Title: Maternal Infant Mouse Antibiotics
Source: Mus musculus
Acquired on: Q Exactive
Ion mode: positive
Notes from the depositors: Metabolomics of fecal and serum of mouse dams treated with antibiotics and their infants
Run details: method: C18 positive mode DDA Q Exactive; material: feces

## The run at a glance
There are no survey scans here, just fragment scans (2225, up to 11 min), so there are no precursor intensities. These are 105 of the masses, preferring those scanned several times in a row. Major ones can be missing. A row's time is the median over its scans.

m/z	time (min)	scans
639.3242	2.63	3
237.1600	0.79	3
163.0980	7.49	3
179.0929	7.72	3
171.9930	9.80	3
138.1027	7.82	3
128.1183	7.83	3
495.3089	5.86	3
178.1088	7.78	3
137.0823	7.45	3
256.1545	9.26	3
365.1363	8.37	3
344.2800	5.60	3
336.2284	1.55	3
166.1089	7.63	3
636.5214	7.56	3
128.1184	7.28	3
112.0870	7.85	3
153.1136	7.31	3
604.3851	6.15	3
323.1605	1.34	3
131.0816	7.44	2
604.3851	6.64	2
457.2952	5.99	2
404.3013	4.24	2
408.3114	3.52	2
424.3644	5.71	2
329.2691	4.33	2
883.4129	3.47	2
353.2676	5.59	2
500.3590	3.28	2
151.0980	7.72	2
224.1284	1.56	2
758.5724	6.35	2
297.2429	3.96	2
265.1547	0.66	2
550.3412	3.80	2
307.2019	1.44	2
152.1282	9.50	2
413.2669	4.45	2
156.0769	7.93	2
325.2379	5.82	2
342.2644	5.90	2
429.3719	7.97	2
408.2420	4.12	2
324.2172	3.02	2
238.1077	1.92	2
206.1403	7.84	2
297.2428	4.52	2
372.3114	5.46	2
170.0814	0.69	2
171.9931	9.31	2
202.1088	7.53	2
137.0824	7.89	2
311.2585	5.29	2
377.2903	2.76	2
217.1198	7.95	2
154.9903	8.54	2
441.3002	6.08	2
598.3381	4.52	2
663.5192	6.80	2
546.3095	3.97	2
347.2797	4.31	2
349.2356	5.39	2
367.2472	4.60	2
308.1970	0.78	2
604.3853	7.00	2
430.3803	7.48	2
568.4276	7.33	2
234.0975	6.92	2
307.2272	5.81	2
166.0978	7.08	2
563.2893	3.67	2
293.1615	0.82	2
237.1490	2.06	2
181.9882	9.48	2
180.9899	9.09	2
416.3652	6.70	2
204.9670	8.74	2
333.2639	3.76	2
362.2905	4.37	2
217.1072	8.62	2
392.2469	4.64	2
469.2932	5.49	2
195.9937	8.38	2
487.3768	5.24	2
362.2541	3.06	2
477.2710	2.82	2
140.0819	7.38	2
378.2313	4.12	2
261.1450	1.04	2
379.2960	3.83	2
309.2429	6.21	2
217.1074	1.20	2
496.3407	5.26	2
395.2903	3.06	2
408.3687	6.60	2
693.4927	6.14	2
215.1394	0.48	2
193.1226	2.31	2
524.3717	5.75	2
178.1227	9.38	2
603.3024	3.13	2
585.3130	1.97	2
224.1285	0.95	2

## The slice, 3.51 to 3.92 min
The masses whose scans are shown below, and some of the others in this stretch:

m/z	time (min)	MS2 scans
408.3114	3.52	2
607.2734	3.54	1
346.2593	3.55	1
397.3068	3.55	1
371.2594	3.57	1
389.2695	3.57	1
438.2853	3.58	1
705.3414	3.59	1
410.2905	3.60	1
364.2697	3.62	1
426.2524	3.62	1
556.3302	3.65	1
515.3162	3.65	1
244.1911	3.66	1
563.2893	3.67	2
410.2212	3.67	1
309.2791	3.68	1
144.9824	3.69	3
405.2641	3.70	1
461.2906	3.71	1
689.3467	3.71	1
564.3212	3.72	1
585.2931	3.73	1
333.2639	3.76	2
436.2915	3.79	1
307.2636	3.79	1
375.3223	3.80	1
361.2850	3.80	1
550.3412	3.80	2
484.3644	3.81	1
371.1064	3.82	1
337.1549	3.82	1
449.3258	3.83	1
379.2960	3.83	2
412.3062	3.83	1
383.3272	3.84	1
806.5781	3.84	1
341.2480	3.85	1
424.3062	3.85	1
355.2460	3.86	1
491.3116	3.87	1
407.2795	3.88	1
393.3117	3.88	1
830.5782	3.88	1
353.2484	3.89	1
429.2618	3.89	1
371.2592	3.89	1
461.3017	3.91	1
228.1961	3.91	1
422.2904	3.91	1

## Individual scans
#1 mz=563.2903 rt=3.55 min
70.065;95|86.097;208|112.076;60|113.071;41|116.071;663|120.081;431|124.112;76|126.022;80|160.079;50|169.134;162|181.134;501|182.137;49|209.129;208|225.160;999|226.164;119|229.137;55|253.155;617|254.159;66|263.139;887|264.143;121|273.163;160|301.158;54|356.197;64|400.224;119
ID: Best ion formula, uncertain: C28H43N4O6S+. Confidence 0.53.
Peaks:
  m/z 400.224 C22H30N3O4+ (C6H13NO2S lost)
  m/z 356.197 C20H26N3O3+
  m/z 301.158 C14H25N2O3S+
  m/z 263.139 C14H19N2O3+
  m/z 253.155 C13H21N2O3+
  m/z 229.137 C11H21N2OS+
  m/z 225.160 C12H21N2O2+
  m/z 209.129 C11H17N2O2+
  m/z 181.134 C10H17N2O+
  m/z 169.134 C9H17N2O+
  m/z 160.079 C7H14NOS+
  m/z 126.022 C2H8NO3S+
  m/z 124.112 C8H14N+
  m/z 120.081 C8H10N+
  m/z 116.071 C5H10NO2+
  m/z 113.071 C5H9N2O+
  m/z 112.076 C6H10NO+
  m/z 86.097 C5H12N+
  m/z 70.065 C4H8N+

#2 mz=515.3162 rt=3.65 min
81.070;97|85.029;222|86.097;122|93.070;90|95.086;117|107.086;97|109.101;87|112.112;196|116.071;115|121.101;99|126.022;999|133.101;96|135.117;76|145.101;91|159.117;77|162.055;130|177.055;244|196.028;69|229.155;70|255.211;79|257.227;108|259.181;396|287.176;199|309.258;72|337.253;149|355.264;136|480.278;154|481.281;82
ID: Best ion formula, uncertain: C26H47N2O6S+. Confidence 0.80. Likely class: Steroids and steroid derivatives.
Peaks:
  m/z 480.278 C26H42NO5S+ (H2O + NH3 lost)
  m/z 355.264 C24H35O2+
  m/z 309.258 C23H33+
  m/z 259.181 C16H23N2O+
  m/z 257.227 C19H29+
  m/z 255.211 C19H27+
  m/z 229.155 C11H21N2O3+
  m/z 196.028 C5H10NO5S+
  m/z 177.055 C10H9O3+
  m/z 162.055 C9H8NO2+
  m/z 159.117 C12H15+
  m/z 145.101 C11H13+
  m/z 135.117 C10H15+
  m/z 133.101 C10H13+
  m/z 126.022 C2H8NO3S+
  m/z 116.071 C5H10NO2+
  m/z 112.112 C7H14N+
  m/z 109.101 C8H13+
  m/z 107.086 C8H11+
  m/z 95.086 C7H11+
  m/z 93.070 C7H9+
  m/z 86.097 C5H12N+
  m/z 85.029 C4H5O2+
  m/z 81.070 C6H9+

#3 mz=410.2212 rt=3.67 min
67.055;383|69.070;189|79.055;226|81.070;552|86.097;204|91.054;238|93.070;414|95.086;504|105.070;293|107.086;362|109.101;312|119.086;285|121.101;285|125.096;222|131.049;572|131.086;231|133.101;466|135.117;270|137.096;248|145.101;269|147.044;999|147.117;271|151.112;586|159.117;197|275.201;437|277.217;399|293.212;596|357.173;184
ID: Best ion formula, uncertain: C18H36NO7S+. Confidence 0.78.
Peaks:
  m/z 357.173 C18H29O5S+ (2 H2O + NH3 lost)
  m/z 159.117 C12H15+
  m/z 151.112 C10H15O+
  m/z 147.117 C11H15+
  m/z 147.044 C9H7O2+
  m/z 145.101 C11H13+
  m/z 137.096 C9H13O+
  m/z 135.117 C10H15+
  m/z 133.101 C10H13+
  m/z 131.086 C10H11+
  m/z 131.049 C9H7O+
  m/z 125.096 C8H13O+
  m/z 119.086 C9H11+
  m/z 109.101 C8H13+
  m/z 107.086 C8H11+
  m/z 105.070 C8H9+
  m/z 95.086 C7H11+
  m/z 93.070 C7H9+
  m/z 91.054 C7H7+
  m/z 81.070 C6H9+
  m/z 79.055 C6H7+
  m/z 69.070 C5H9+
  m/z 67.055 C5H7+

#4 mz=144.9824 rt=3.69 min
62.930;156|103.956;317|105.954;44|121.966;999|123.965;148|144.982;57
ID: Likely inorganic or metal-containing ion. Confidence 0.80.

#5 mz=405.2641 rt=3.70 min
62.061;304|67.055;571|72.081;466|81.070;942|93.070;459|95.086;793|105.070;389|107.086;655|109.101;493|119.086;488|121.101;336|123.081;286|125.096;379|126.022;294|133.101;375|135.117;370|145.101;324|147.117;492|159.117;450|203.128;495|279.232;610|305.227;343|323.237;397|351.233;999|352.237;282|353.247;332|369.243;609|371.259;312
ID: Likely formula C24H36O5 ([M+H]+, ion C24H37O5+). Confidence 0.82.
Peaks:
  m/z 369.243 C24H33O3+ (2 H2O lost)
  m/z 351.233 C24H31O2+ (3 H2O lost)
  m/z 323.237 C23H31O+
  m/z 305.227 C23H29+
  m/z 279.232 C18H31O2+ (C6H6O3 lost)
  m/z 203.128 C10H19O4+
  m/z 159.117 C12H15+
  m/z 147.117 C11H15+
  m/z 145.101 C11H13+
  m/z 135.117 C10H15+
  m/z 133.101 C10H13+
  m/z 125.096 C8H13O+
  m/z 123.081 C8H11O+
  m/z 119.086 C9H11+
  m/z 109.101 C8H13+
  m/z 107.086 C8H11+
  m/z 105.070 C8H9+
  m/z 95.086 C7H11+
  m/z 93.070 C7H9+
  m/z 81.070 C6H9+
  m/z 67.055 C5H7+

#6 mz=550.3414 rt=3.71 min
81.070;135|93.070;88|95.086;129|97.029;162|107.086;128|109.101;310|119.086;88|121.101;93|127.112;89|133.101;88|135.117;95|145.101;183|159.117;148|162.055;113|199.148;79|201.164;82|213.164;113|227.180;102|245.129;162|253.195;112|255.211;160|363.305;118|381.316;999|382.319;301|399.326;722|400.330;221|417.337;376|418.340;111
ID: Likely formula C27H48O8S ([M+NH4]+, ion C27H52NO8S+).

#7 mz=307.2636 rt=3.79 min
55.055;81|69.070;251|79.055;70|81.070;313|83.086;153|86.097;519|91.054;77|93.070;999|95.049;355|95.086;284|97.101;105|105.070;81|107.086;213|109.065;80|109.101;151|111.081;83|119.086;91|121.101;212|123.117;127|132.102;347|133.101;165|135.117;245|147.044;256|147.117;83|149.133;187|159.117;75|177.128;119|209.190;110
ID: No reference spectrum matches. No confident formula. Fragments with one fitting formula: 149.133 C11H17+, 147.117 C11H15+, 135.117 C10H15+, 133.101 C10H13+, 123.117 C9H15+, 119.086 C9H11+, 111.081 C7H11O+, 109.101 C8H13+, 109.065 C7H9O+, 107.086 C8H11+, 105.070 C8H9+, 97.101 C7H13+, 95.086 C7H11+, 95.049 C6H7O+, 93.070 C7H9+, 91.054 C7H7+, 86.097 C5H12N+, 83.086 C6H11+, 81.070 C6H9+, 79.055 C6H7+, 69.070 C5H9+, 55.055 C4H7+.

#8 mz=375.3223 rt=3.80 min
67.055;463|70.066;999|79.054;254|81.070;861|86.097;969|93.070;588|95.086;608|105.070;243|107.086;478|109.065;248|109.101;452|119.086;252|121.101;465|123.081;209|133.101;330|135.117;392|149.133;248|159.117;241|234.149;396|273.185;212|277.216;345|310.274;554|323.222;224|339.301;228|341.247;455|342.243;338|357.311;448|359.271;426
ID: Best ion formula, uncertain: C20H43N2O4+. A better scan would help confirm this. Confidence 0.73.
Peaks:
  m/z 357.311 C20H41N2O3+ (H2O lost)
  m/z 339.301 C20H39N2O2+ (2 H2O lost)
  m/z 310.274 C19H36NO2+
  m/z 159.117 C12H15+
  m/z 149.133 C11H17+
  m/z 135.117 C10H15+
  m/z 133.101 C10H13+
  m/z 123.081 C8H11O+
  m/z 119.086 C9H11+
  m/z 109.101 C8H13+
  m/z 109.065 C7H9O+
  m/z 107.086 C8H11+
  m/z 105.070 C8H9+
  m/z 95.086 C7H11+
  m/z 93.070 C7H9+
  m/z 86.097 C5H12N+
  m/z 81.070 C6H9+
  m/z 79.054 C6H7+
  m/z 70.066 C4H8N+
  m/z 67.055 C5H7+

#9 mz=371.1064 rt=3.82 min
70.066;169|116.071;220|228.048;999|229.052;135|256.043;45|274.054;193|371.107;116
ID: Best ion formula, uncertain: C19H19N2O4S+. Confidence 0.70. Likely class: Carboxylic acids and derivatives.
Peaks:
  m/z 371.107 precursor
  m/z 274.054 C14H12NO3S+ (C5H7NO lost)
  m/z 256.043 C14H10NO2S+ (C5H9NO2 lost)
  m/z 228.048 C13H10NOS+ (C6H9NO3 lost)
  m/z 116.071 C5H10NO2+
  m/z 70.066 C4H8N+

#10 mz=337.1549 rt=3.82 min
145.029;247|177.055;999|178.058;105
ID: [M+H]+ of C20H20N2O3, probably COc1cc(C=CC(=O)NCCc2c[nH]c3ccccc23)ccc1O. Confidence 0.76.
Ranked candidates for C20H20N2O3 [M+H]+:
  76% COc1cc(C=CC(=O)NCCc2c[nH]c3ccccc23)ccc1O
  24% none of these
Peaks:
  m/z 177.055 C10H9O3+ feruloyl acylium
  m/z 145.029 C9H5O2+ (C11H16N2O lost)

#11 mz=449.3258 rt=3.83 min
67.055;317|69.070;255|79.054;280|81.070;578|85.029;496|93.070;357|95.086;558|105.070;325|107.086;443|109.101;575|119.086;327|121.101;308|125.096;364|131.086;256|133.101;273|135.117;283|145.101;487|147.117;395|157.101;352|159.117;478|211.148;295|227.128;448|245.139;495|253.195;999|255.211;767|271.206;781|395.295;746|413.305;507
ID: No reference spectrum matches. No confident formula. Losses from the precursor: 2 H2O to 413.305, 3 H2O to 395.295. Fragments with one fitting formula: 159.117 C12H15+, 157.101 C12H13+, 147.117 C11H15+, 145.101 C11H13+, 135.117 C10H15+, 133.101 C10H13+, 131.086 C10H11+, 125.096 C8H13O+, 119.086 C9H11+, 109.101 C8H13+, 107.086 C8H11+, 105.070 C8H9+, 95.086 C7H11+, 93.070 C7H9+, 85.029 C4H5O2+, 81.070 C6H9+, 79.054 C6H7+, 69.070 C5H9+, 67.055 C5H7+.

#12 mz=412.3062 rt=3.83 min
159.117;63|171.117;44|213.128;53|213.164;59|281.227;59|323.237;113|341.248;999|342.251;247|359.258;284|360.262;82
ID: [M+NH4]+ of C23H38O5; best candidate, uncertain: Norcholic acid, CC(CC(=O)O)C1CCC2C3C(O)CC4CC(O)CCC4(C)C3CC(O)C12C. Confidence 0.53. Likely class: Steroids and steroid derivatives.
Ranked candidates for C23H38O5 [M+NH4]+:
  53% Norcholic acid, CC(CC(=O)O)C1CCC2C3C(O)CC4CC(O)CCC4(C)C3CC(O)C12C
  8% CC(CCC(=O)O)C1CCC2C1C(O)CC1C2C(O)CC2CC(O)CCC21C
  5% CC(CCC(=O)O)C1CCC2C3C(O)CC4CC(O)CCC4C3CC(O)C12C
  4% Noravicholic acid, CC(CC(=O)O)C1C(O)CC2C3C(O)CC4CC(O)CCC4(C)C3CCC21C
  4% CC(CCC(=O)O)C1C(O)CC2C1CCC1C2C(O)CC2CC(O)CCC21C
  26% none of these
Peaks:
  m/z 359.258 C23H35O3+ (2 H2O + NH3 lost)
  m/z 341.248 C23H33O2+
  m/z 323.237 C23H31O+
  m/z 281.227 C21H29+
  m/z 213.164 C16H21+
  m/z 213.128 C15H17O+
  m/z 171.117 C13H15+
  m/z 159.117 C12H15+

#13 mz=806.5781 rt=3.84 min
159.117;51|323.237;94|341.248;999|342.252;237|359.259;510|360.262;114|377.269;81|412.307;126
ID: Elutes with scan 12, and together they fit one molecule, C23H38O5, as [M+NH4]+ there and [2M+NH4]+ here. [2M+NH4]+ of C23H38O5; probably Norcholic acid, CC(CC(=O)O)C1CCC2C3C(O)CC4CC(O)CCC4(C)C3CC(O)C12C or a near isomer. Confidence 0.84. Likely class: Steroids and steroid derivatives. Another ion of the same compound would help confirm this.
Peaks:
  m/z 412.307 C23H42NO5+
  m/z 377.269 C23H37O4+
  m/z 359.259 C23H35O3+
  m/z 341.248 C23H33O2+
  m/z 323.237 C23H31O+
  m/z 159.117 C12H15+

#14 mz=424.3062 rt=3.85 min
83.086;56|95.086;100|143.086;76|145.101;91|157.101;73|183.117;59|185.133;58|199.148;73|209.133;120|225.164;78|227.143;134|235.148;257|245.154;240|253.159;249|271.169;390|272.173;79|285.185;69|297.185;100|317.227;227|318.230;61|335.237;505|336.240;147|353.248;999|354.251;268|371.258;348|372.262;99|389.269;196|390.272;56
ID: [M+NH4]+ of C24H38O5; best candidate, uncertain: 7-Ketodeoxycholic acid, CC(CCC(=O)O)C1CCC2C3C(=O)CC4CC(O)CCC4(C)C3CC(O)C12C. Confidence 0.67. Likely class: Steroids and steroid derivatives.
Ranked candidates for C24H38O5 [M+NH4]+:
  67% 7-Ketodeoxycholic acid, CC(CCC(=O)O)C1CCC2C3C(=O)CC4CC(O)CCC4(C)C3CC(O)C12C
  33% none of these
Peaks:
  m/z 389.269 C24H37O4+ (H2O + NH3 lost)
  m/z 371.258 C24H35O3+ (2 H2O + NH3 lost)
  m/z 353.248 C24H33O2+
  m/z 335.237 C24H31O+
  m/z 227.143 C16H19O+
  m/z 225.164 C17H21+
  m/z 209.133 C16H17+
  m/z 199.148 C15H19+
  m/z 185.133 C14H17+
  m/z 183.117 C14H15+
  m/z 157.101 C12H13+
  m/z 145.101 C11H13+
  m/z 143.086 C11H11+
  m/z 95.086 C7H11+
  m/z 83.086 C6H11+

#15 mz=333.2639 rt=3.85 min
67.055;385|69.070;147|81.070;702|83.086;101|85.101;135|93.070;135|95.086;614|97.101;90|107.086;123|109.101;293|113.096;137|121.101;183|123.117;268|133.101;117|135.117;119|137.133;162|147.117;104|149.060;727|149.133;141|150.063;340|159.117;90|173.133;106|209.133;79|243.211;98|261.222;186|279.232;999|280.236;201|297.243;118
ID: Tentatively 9,10,11-trihydroxyoctadecanoic acid, CCCCCCCC(O)C(O)C(O)CCCCCCCC(=O)O or a related isomer (C18H36O5, [M+H]+). Confidence 0.66. Likely class: Fatty Acyls.
Ranked candidates for C18H36O5 [M+H]+:
  12% 9,10,11-trihydroxyoctadecanoic acid, CCCCCCCC(O)C(O)C(O)CCCCCCCC(=O)O
  5% Isophloionolic acid, O=C(O)CCCCCCCC(O)C(O)CCCCCCCCO
  3% 9,10,12-trihydroxyoctadecanoic acid, CCCCCCC(O)CC(O)C(O)CCCCCCCC(=O)O
  80% none of these
Peaks:
  m/z 297.243 C18H33O3+ (2 H2O lost)
  m/z 279.232 C18H31O2+ (3 H2O lost)
  m/z 261.222 C18H29O+
  m/z 243.211 C18H27+
  m/z 173.133 C13H17+
  m/z 159.117 C12H15+
  m/z 149.133 C11H17+
  m/z 147.117 C11H15+
  m/z 137.133 C10H17+
  m/z 135.117 C10H15+
  m/z 133.101 C10H13+
  m/z 123.117 C9H15+
  m/z 113.096 C7H13O+
  m/z 109.101 C8H13+
  m/z 107.086 C8H11+
  m/z 97.101 C7H13+
  m/z 95.086 C7H11+
  m/z 93.070 C7H9+
  m/z 85.101 C6H13+
  m/z 83.086 C6H11+
  m/z 81.070 C6H9+
  m/z 69.070 C5H9+
  m/z 67.055 C5H7+

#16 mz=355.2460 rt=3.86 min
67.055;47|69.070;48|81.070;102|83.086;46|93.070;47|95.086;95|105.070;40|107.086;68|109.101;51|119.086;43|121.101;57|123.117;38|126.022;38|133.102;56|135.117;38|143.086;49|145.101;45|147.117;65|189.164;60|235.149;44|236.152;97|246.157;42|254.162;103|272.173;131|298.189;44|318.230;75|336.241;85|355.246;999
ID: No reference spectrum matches. No confident formula. Fragments with one fitting formula: 147.117 C11H15+, 145.101 C11H13+, 143.086 C11H11+, 135.117 C10H15+, 133.102 C10H13+, 123.117 C9H15+, 119.086 C9H11+, 109.101 C8H13+, 107.086 C8H11+, 105.070 C8H9+, 95.086 C7H11+, 93.070 C7H9+, 83.086 C6H11+, 81.070 C6H9+, 69.070 C5H9+, 67.055 C5H7+.

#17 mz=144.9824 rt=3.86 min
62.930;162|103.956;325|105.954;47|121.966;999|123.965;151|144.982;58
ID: Likely inorganic or metal-containing ion. Confidence 0.80.

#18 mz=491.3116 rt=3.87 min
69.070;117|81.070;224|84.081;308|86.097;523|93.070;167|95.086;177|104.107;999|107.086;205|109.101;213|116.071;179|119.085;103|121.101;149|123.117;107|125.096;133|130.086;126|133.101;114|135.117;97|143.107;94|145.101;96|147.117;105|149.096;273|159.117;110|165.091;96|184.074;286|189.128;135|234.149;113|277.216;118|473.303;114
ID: Best ion formula, uncertain: C27H43N2O6+. A better scan would help confirm this. Confidence 0.76.
Peaks:
  m/z 473.303 C27H41N2O5+ (H2O lost)
  m/z 277.216 C18H29O2+
  m/z 234.149 C14H20NO2+
  m/z 189.128 C13H17O+
  m/z 165.091 C10H13O2+
  m/z 159.117 C12H15+
  m/z 149.096 C10H13O+
  m/z 147.117 C11H15+
  m/z 145.101 C11H13+
  m/z 143.107 C8H15O2+
  m/z 135.117 C10H15+
  m/z 133.101 C10H13+
  m/z 130.086 C6H12NO2+
  m/z 125.096 C8H13O+
  m/z 123.117 C9H15+
  m/z 119.085 C9H11+
  m/z 116.071 C5H10NO2+
  m/z 109.101 C8H13+
  m/z 107.086 C8H11+
  m/z 104.107 C5H14NO+
  m/z 95.086 C7H11+
  m/z 93.070 C7H9+
  m/z 86.097 C5H12N+
  m/z 84.081 C5H10N+
  m/z 81.070 C6H9+
  m/z 69.070 C5H9+

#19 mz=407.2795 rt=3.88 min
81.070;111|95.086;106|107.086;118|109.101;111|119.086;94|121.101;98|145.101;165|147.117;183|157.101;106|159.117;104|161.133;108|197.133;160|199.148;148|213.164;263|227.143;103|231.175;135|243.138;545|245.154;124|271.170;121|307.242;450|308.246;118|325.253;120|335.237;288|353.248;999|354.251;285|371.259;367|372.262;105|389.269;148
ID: Comes out with scan 14, and the two masses fit one molecule, C24H38O5, as [M+NH4]+ there and [M+H]+ here. From this scan alone: Putatively 3-alpha-7-beta-12-keto (C24H38O5, [M+H]+): CC(CCC(=O)O)C1CCC2C3C(O)CC4CC(O)CCC4(C)C3CC(=O)C12C. Compound class: Lipids and lipid-like molecules / Steroids and steroid derivatives.
Peaks:
  m/z 389.269 C24H37O4+ (H2O lost)
  m/z 371.259 C24H35O3+ (2 H2O lost)
  m/z 353.248 C24H33O2+ (3 H2O lost)
  m/z 335.237 C24H31O+
  m/z 325.253 C23H33O+
  m/z 307.242 C23H31+
  m/z 245.154 C16H21O2+ (C8H18O3 lost)
  m/z 231.175 C16H23O+ (C8H16O4 lost)
  m/z 213.164 C16H21+ (C8H18O5 lost)
  m/z 199.148 C15H19+
  m/z 197.133 C15H17+
  m/z 161.133 C12H17+
  m/z 159.117 C12H15+
  m/z 157.101 C12H13+
  m/z 147.117 C11H15+
  m/z 145.101 C11H13+
  m/z 119.086 C9H11+
  m/z 109.101 C8H13+
  m/z 107.086 C8H11+
  m/z 95.086 C7H11+
  m/z 81.070 C6H9+

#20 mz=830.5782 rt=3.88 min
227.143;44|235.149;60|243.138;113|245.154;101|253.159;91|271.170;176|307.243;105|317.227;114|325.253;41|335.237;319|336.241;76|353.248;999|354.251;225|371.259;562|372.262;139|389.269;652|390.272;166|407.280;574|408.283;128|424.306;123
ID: Elutes with scan 19, and together they fit one molecule, C24H38O5, as [M+H]+ there and [2M+NH4]+ here. From this scan alone: [2M+NH4]+ of C24H38O5; probably 3-Dehydrocholic acid, CC(CCC(=O)O)C1CCC2C3C(O)CC4CC(=O)CCC4(C)C3CC(O)C12C or a near isomer. Confidence 0.79. Likely class: Steroids and steroid derivatives. Another ion of the same compound would help confirm this.
Peaks:
  m/z 424.306 C24H42NO5+
  m/z 407.280 C24H39O5+
  m/z 389.269 C24H37O4+
  m/z 371.259 C24H35O3+
  m/z 353.248 C24H33O2+
  m/z 335.237 C24H31O+
  m/z 325.253 C23H33O+
  m/z 317.227 C24H29+
  m/z 307.243 C23H31+
  m/z 271.170 C18H23O2+
  m/z 253.159 C18H21O+
  m/z 245.154 C16H21O2+
  m/z 243.138 C16H19O2+
  m/z 235.149 C18H19+
  m/z 227.143 C16H19O+

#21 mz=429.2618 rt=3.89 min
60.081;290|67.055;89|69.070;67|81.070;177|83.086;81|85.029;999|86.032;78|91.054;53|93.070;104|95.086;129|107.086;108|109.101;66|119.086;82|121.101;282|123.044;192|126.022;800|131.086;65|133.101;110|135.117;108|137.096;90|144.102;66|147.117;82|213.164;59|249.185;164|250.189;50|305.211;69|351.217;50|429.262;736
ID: Appears at about the same time as scan 19, and together they fit one molecule, C24H38O5, as [M+H]+ there and [M+Na]+ here. Going by this scan only: [M+Na]+ of C24H38O5; best candidate, uncertain: 7-Ketodeoxycholic acid, CC(CCC(=O)O)C1CCC2C3C(=O)CC4CC(O)CCC4(C)C3CC(O)C12C. Another ion of the same compound would help confirm this. Confidence 0.58.
Peaks:
  m/z 429.262 precursor
  m/z 351.217 C20H31O5+ (C4H7Na lost)
  m/z 305.211 C19H29O3+ (C5H9NaO2 lost)
  m/z 249.185 C16H25O2+ (C8H13NaO3 lost)
  m/z 213.164 C16H21+
  m/z 147.117 C11H15+
  m/z 137.096 C9H13O+
  m/z 135.117 C10H15+
  m/z 133.101 C10H13+
  m/z 131.086 C10H11+
  m/z 123.044 C7H7O2+
  m/z 119.086 C9H11+
  m/z 109.101 C8H13+
  m/z 107.086 C8H11+
  m/z 95.086 C7H11+
  m/z 93.070 C7H9+
  m/z 91.054 C7H7+
  m/z 85.029 C4H5O2+
  m/z 83.086 C6H11+
  m/z 81.070 C6H9+
  m/z 69.070 C5H9+
  m/z 67.055 C5H7+

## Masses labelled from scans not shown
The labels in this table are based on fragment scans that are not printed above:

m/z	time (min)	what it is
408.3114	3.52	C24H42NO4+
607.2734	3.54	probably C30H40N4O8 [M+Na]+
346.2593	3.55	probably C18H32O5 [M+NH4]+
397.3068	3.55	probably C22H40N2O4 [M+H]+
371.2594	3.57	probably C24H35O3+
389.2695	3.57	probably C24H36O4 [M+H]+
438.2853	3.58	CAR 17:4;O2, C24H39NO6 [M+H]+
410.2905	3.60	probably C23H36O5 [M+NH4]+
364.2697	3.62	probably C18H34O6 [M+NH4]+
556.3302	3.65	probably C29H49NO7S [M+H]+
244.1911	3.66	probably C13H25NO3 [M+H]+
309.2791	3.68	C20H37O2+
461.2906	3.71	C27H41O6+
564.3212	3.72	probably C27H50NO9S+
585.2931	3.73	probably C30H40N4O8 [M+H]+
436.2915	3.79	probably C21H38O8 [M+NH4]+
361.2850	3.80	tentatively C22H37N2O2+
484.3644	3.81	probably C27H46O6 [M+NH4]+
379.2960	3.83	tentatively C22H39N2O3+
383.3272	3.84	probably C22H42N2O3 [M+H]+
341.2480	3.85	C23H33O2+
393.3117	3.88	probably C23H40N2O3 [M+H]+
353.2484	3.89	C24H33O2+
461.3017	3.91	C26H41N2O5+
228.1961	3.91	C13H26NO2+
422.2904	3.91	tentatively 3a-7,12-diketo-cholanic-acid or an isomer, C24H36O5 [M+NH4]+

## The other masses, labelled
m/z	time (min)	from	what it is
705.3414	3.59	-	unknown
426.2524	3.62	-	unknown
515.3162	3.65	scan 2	tentatively C26H47N2O6S+
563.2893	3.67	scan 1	tentatively C28H43N4O6S+
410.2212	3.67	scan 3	tentatively C18H36NO7S+
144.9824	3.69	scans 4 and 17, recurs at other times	probably an inorganic or metal-containing ion (perhaps background, or a peak's tail)
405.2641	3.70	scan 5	probably C24H36O5 [M+H]+
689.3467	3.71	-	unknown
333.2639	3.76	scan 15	tentatively 9,10,11-trihydroxyoctadecanoic acid or an isomer, C18H36O5 [M+H]+
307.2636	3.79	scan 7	unknown
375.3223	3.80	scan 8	tentatively C20H43N2O4+
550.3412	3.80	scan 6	probably C27H48O8S [M+NH4]+
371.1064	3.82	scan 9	tentatively C19H19N2O4S+
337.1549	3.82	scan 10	likely COc1cc(C=CC(=O)NCCc2c[nH]c3ccccc23)ccc1O, C20H20N2O3 [M+H]+
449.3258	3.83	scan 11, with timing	probably [M+H-H2O]+ of the molecule that gives 484.3644 (C27H46O6)
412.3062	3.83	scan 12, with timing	probably [M+NH4]+ of the molecule that gives 806.5781 (likely Norcholic acid or an isomer)
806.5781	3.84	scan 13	likely Norcholic acid or an isomer, C23H38O5 [2M+NH4]+
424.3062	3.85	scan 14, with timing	tentatively 7-Ketodeoxycholic acid, C24H38O5 [M+NH4]+, though it may just be [M+NH4]+ of the molecule that gives 407.2795 (putatively 3-alpha-7-beta-12-keto)
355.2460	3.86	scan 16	unknown
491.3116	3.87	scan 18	tentatively C27H43N2O6+
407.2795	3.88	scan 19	putatively 3-alpha-7-beta-12-keto, C24H38O5 [M+H]+
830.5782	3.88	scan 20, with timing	likely 3-Dehydrocholic acid or an isomer, C24H38O5 [2M+NH4]+, though it may just be [2M+NH4]+ of the molecule that gives 407.2795 (putatively 3-alpha-7-beta-12-keto)
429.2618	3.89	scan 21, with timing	tentatively 7-Ketodeoxycholic acid, C24H38O5 [M+Na]+, though it may just be [M+Na]+ of the molecule that gives 407.2795 (putatively 3-alpha-7-beta-12-keto)
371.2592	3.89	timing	probably [M+H-2H2O]+ of the molecule that gives 407.2795 (putatively 3-alpha-7-beta-12-keto)

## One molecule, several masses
- At 3.81 min, 2 masses probably come from one molecule, C27H46O6: 484.3644 [M+NH4]+ and 449.3258 [M+H-H2O]+.
- At 3.84 min, 2 masses probably come from one molecule, likely Norcholic acid or an isomer (C23H38O5): 806.5781 [2M+NH4]+ and 412.3062 [M+NH4]+.
- At 3.88 min, 2 masses probably come from one molecule, putatively 3-alpha-7-beta-12-keto (C24H38O5): 407.2795 [M+H]+ and 371.2592 [M+H-2H2O]+.